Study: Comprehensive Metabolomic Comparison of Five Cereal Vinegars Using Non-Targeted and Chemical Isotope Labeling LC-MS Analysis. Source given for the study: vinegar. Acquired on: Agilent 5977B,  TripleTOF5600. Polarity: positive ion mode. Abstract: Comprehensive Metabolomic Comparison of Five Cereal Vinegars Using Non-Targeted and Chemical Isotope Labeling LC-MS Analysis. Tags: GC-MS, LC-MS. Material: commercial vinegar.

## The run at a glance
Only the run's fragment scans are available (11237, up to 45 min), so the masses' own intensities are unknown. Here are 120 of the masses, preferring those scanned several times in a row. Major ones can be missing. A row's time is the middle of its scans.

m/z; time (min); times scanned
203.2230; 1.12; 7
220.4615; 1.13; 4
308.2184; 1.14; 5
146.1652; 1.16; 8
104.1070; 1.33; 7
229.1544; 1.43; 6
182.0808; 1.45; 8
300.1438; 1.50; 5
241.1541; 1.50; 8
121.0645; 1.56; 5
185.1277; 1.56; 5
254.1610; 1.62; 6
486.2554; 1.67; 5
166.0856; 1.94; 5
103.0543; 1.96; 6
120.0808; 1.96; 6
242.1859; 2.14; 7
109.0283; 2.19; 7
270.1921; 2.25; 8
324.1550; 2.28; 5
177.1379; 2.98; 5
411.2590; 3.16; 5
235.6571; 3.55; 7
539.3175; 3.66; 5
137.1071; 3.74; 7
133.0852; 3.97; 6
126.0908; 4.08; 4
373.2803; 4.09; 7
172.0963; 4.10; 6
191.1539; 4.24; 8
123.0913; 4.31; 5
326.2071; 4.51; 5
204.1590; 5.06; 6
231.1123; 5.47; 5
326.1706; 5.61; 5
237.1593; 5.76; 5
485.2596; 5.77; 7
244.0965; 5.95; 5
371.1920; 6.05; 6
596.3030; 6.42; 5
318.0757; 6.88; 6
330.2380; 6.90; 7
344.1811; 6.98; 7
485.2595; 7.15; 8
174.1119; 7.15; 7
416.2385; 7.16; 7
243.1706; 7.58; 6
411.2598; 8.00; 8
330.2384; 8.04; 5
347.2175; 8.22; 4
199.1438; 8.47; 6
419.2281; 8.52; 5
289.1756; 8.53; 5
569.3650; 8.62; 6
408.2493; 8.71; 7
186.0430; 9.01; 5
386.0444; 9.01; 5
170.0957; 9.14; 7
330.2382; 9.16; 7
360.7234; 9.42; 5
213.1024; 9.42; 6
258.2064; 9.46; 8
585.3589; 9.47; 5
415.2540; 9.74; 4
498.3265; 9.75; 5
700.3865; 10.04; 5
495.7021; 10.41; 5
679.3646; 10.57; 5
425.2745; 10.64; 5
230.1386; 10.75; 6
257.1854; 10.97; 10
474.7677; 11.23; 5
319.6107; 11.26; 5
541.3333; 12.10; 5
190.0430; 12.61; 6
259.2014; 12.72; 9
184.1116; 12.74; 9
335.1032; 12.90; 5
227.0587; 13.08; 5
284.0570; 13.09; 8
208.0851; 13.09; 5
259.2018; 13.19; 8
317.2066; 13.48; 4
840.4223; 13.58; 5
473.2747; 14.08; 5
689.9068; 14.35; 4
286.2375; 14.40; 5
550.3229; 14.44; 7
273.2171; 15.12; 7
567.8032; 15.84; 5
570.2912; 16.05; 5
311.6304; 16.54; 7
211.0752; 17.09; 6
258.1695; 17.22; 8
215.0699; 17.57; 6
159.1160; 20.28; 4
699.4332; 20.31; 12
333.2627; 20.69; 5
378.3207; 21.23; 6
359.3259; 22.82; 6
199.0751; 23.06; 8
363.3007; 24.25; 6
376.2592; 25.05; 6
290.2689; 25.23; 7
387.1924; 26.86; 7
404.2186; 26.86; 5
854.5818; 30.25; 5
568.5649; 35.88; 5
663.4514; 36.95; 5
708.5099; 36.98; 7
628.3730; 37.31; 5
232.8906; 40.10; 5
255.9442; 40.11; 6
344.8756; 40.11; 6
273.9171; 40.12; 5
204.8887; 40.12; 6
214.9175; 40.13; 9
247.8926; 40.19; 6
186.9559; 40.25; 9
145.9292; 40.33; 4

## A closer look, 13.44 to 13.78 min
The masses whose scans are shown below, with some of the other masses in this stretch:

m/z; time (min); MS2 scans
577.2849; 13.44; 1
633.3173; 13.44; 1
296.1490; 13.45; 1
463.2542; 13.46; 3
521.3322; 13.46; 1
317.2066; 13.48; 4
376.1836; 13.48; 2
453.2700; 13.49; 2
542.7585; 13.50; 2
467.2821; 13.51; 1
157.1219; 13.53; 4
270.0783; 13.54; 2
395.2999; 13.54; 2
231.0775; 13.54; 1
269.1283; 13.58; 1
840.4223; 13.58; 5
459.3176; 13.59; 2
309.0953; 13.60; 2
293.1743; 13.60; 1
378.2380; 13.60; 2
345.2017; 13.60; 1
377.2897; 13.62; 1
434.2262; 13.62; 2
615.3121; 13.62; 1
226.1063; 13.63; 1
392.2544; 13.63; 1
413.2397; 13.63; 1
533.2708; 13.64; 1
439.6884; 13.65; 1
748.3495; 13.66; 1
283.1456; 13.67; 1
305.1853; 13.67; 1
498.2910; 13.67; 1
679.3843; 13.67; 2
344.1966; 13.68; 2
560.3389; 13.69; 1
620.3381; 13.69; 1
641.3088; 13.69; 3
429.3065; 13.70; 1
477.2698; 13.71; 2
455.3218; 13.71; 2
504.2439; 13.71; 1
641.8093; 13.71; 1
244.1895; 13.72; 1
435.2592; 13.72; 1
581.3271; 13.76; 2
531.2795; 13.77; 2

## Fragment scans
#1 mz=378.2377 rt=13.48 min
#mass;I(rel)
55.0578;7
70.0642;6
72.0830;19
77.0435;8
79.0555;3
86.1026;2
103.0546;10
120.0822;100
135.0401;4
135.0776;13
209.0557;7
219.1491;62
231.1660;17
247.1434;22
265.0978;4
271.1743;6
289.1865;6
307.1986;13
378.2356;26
Composition C20H32N3O4+; not identified further. A better scan would help confirm this.

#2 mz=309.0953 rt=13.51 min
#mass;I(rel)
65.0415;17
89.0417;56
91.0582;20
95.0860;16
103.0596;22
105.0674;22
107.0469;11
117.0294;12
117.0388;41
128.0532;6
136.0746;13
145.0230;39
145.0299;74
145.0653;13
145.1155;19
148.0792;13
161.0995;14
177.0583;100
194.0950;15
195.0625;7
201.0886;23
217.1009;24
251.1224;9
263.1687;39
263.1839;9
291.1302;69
Composition C15H17O7+; not identified further. A better scan would help confirm this. Some main peaks are unassigned, so the spectrum may be mixed.

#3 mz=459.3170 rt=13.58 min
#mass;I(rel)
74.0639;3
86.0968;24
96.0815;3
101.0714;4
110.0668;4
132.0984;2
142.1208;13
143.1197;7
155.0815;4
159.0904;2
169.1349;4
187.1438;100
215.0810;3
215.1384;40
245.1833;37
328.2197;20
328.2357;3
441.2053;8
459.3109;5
Likely formula C22H42N4O6 ([M+H]+, ion C22H43N4O6+). (p = 0.96).
Assigned peaks: 215.1384: C10H19N2O3+; 187.1438: C9H19N2O2+; 86.0968: C5H12N+

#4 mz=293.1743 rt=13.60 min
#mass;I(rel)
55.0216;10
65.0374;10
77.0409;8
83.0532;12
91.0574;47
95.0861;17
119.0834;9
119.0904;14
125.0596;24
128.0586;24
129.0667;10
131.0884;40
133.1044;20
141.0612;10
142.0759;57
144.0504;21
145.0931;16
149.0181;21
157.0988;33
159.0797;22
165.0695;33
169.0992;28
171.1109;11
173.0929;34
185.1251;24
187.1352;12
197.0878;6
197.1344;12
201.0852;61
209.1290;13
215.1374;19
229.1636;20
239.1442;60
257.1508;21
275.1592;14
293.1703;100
Mass differences fit 3 H2O to 239.1442. By mass alone: 95.0861 C7H11+. Formula: undetermined. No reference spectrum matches.

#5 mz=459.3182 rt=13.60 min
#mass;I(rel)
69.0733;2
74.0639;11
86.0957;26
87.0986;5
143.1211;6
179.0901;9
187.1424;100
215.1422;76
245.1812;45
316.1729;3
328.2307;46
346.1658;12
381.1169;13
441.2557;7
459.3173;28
Composition C22H43N4O6+; not identified further. A better scan would help confirm this.

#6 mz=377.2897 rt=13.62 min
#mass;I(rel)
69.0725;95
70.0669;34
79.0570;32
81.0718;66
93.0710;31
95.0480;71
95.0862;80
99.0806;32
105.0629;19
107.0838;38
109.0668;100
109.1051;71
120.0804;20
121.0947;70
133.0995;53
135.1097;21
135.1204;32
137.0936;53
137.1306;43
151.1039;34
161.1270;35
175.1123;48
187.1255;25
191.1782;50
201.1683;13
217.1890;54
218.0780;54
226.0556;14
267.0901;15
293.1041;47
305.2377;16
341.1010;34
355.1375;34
By mass alone: 120.0804 C8H10N+, 95.0862 C7H11+, 93.0710 C7H9+. Formula: undetermined. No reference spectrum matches.

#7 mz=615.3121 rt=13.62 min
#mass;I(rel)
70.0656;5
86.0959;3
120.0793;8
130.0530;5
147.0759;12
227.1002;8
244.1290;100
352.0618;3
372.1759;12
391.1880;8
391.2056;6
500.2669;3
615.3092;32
Likely formula C30H42N6O8 ([M+H]+, ion C30H43N6O8+). (p = 0.96). Class: Polypeptides.
Assigned peaks: 615.3092: C30H43N6O8+ (precursor); 372.1759: C16H26N3O7+; 244.1290: C10H18N3O4+; 147.0759: C5H11N2O3+; 70.0656: C4H8N+
Structure candidates for C30H42N6O8 [M+H]+, most likely first: CCC(C)C(NC(=O)C1CCC(=O)N1)C(=O)NC(Cc1ccccc1)C(=O)N1CCCC1C(=O)NC(CCC(N)=O)C(=O)O (in silico): 14%; not listed: 86%

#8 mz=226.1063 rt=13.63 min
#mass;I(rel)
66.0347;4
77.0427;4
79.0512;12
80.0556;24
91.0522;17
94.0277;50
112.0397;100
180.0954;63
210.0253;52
Best ion formula, uncertain: C11H16NO4+. Some main peaks are unassigned, so the spectrum may be mixed.

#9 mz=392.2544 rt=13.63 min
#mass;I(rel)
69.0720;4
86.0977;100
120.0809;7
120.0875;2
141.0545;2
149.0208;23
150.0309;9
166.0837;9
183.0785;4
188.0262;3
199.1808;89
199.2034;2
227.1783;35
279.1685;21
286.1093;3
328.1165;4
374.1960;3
Composition C21H34N3O4+; not identified further.

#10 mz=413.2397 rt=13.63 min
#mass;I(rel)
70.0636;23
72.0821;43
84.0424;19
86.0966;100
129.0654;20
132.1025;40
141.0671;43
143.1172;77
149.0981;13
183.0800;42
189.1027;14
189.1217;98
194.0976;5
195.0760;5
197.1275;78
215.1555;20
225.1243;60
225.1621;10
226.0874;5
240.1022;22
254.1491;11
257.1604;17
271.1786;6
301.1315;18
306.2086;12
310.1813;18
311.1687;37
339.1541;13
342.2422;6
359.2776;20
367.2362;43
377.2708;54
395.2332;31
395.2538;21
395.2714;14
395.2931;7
Best ion formula, uncertain: C19H33N4O6+. (p = 0.58).
Assigned peaks: 367.2362: C18H31N4O4+ (CH2O2 lost); 339.1541: C16H23N2O6+ (C3H10N2 lost); 310.1813: C18H22N4O+•; 306.2086: C18H28NO3+; 301.1315: C17H19NO4+•; 257.1604: C11H21N4O3+; 254.1491: C12H20N3O3+; 226.0874: C14H12NO2+; 225.1243: C11H17N2O3+; 215.1555: C14H19N2+; 197.1275: C10H17N2O2+; 195.0760: C9H11N2O3+; 194.0976: C14H12N+; 189.1027: C11H13N2O+; 183.0800: C13H11O+; 143.1172: C7H15N2O+; 141.0671: C6H9N2O2+; 132.1025: C6H14NO2+; 129.0654: C5H9N2O2+; 86.0966: C5H12N+

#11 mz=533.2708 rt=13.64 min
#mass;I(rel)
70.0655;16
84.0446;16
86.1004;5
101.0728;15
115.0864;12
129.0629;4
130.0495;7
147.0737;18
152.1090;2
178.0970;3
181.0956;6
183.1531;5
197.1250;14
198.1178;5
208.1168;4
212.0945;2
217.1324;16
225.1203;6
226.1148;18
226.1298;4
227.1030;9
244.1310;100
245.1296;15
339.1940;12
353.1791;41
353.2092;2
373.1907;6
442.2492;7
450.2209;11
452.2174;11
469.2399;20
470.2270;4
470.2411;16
By mass alone: 130.0495 C5H8NO3+, 115.0864 C5H11N2O+, 84.0446 C4H6NO+, 70.0655 C4H8N+. Formula: undetermined. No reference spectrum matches.

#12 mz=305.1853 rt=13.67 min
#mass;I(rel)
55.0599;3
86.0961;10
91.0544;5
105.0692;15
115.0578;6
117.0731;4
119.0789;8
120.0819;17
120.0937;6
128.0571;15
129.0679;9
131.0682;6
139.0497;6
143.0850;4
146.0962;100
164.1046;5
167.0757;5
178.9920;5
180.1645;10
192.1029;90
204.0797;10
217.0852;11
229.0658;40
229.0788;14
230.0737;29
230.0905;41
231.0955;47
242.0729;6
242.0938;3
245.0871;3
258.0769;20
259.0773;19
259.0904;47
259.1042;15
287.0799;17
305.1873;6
Best ion formula, uncertain: C17H25N2O3+. Another ion of the same compound would help confirm this. Some main peaks are unassigned, so the spectrum may be mixed.

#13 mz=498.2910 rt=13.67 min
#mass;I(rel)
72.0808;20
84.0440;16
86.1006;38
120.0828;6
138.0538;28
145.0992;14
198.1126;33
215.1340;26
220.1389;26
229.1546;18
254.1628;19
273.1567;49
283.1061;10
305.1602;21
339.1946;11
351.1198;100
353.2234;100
By mass alone: 84.0440 C4H6NO+, 72.0808 C4H10N+. Formula: undetermined. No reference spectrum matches.

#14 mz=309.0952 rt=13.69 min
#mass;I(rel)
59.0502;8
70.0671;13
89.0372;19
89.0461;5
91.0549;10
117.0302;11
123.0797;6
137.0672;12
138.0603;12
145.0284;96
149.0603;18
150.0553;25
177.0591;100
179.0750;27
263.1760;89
Best ion formula, uncertain: C15H17O7+. A better scan would help confirm this. Some main peaks are unassigned, so the spectrum may be mixed.

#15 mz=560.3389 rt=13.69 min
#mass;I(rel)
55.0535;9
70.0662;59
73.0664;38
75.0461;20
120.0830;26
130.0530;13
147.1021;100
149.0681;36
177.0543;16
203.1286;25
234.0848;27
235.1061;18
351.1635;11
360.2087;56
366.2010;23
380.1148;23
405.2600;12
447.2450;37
By mass alone: 70.0662 C4H8N+, 55.0535 C4H7+. Formula: undetermined. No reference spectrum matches.

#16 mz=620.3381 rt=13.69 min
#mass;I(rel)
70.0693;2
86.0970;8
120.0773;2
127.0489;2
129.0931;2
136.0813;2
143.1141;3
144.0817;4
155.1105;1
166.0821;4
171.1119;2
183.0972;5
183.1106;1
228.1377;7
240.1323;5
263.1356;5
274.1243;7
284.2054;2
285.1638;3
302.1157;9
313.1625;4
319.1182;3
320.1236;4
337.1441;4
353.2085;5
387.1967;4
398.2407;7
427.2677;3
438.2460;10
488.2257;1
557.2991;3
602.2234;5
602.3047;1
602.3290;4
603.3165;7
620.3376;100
Mass differences fit NH3 to 603.3165, H2O to 602.3290. By mass alone: 144.0817 C10H10N+, 86.0970 C5H12N+. Formula: undetermined. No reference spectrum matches.

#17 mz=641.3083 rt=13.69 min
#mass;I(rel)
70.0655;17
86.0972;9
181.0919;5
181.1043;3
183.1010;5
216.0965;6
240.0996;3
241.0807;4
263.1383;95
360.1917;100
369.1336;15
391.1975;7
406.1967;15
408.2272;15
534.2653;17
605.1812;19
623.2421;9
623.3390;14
By mass alone: 86.0972 C5H12N+, 70.0655 C4H8N+. Formula: undetermined. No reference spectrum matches.

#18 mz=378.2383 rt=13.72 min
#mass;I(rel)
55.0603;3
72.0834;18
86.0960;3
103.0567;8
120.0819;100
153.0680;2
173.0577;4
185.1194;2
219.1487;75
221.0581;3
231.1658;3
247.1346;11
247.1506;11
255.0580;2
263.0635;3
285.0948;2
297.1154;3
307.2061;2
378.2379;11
Tentatively Phe-Leu-Val, CC(C)CC(NC(=O)C(N)Cc1ccccc1)C(=O)NC(C(=O)O)C(C)C or a related isomer (C20H31N3O4, [M+H]+). (p = 0.52). Class: Polypeptides.
Assigned peaks: 378.2379: C20H32N3O4+ (precursor); 247.1346: C15H19O3+; 219.1487: C13H19N2O+; 120.0819: C8H10N+

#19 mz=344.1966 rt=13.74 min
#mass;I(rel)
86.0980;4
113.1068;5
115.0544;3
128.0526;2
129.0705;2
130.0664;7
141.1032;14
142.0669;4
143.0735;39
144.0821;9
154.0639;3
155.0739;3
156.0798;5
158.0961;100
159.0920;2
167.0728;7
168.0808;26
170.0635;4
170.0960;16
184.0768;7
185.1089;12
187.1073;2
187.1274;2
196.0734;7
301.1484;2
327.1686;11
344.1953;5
Likely formula C19H25N3O3 ([M+H]+, ion C19H26N3O3+). (p = 1.00).
Assigned peaks: 344.1953: C19H26N3O3+ (precursor); 196.0734: C8H10N3O3+; 185.1089: C12H13N2+; 184.0768: C12H10NO+; 170.0960: C12H12N+; 168.0808: C12H10N+; 158.0961: C11H12N+; 144.0821: C10H10N+; 143.0735: C10H9N+•; 141.1032: C7H13N2O+; 130.0664: C9H8N+; 113.1068: C6H13N2+
Structure candidates for C19H25N3O3 [M+H]+, most likely first: CC(C)CC(NC(=O)C1Cc2c([nH]c3ccccc23)C(C)N1)C(=O)O (in silico): 8%; CCC(C)C(NC(=O)C1Cc2c([nH]c3ccccc23)C(C)N1)C(=O)O (in silico): 5%; not listed: 87%

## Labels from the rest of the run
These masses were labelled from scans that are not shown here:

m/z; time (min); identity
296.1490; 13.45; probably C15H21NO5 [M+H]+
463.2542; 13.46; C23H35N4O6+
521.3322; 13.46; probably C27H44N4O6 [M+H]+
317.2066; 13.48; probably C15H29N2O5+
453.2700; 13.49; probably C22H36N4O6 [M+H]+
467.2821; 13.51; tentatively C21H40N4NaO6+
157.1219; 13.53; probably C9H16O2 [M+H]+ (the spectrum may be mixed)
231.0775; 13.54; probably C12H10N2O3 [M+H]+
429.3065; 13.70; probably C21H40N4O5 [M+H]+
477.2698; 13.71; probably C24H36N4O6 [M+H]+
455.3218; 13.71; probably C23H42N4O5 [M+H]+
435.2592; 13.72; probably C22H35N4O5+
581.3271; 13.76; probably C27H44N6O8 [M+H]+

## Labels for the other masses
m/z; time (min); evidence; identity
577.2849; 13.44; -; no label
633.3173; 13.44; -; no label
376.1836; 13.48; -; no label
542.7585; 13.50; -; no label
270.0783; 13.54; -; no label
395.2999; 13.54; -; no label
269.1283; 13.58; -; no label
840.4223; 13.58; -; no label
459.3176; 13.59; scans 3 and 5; probably C22H42N4O6 [M+H]+
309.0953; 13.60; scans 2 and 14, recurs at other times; probably C15H17O7+ (the spectrum may be mixed) (perhaps background, or a peak's tail)
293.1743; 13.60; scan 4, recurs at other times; no label (perhaps background, or a peak's tail)
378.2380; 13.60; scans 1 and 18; tentatively Phe-Leu-Val or an isomer, C20H31N3O4 [M+H]+
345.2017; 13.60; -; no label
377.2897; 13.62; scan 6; no label
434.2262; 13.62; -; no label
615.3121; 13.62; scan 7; probably C30H42N6O8 [M+H]+
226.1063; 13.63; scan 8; tentatively C11H16NO4+ (the spectrum may be mixed)
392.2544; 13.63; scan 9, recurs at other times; probably C21H34N3O4+ (perhaps background, or a peak's tail)
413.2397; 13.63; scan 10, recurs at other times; tentatively C19H33N4O6+ (perhaps background, or a peak's tail)
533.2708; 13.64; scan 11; no label
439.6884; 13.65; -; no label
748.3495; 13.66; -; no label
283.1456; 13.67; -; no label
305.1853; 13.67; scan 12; tentatively C17H25N2O3+ (the spectrum may be mixed)
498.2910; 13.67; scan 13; no label
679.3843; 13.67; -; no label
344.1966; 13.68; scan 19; probably C19H25N3O3 [M+H]+
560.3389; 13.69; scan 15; no label
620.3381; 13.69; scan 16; no label
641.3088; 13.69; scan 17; no label
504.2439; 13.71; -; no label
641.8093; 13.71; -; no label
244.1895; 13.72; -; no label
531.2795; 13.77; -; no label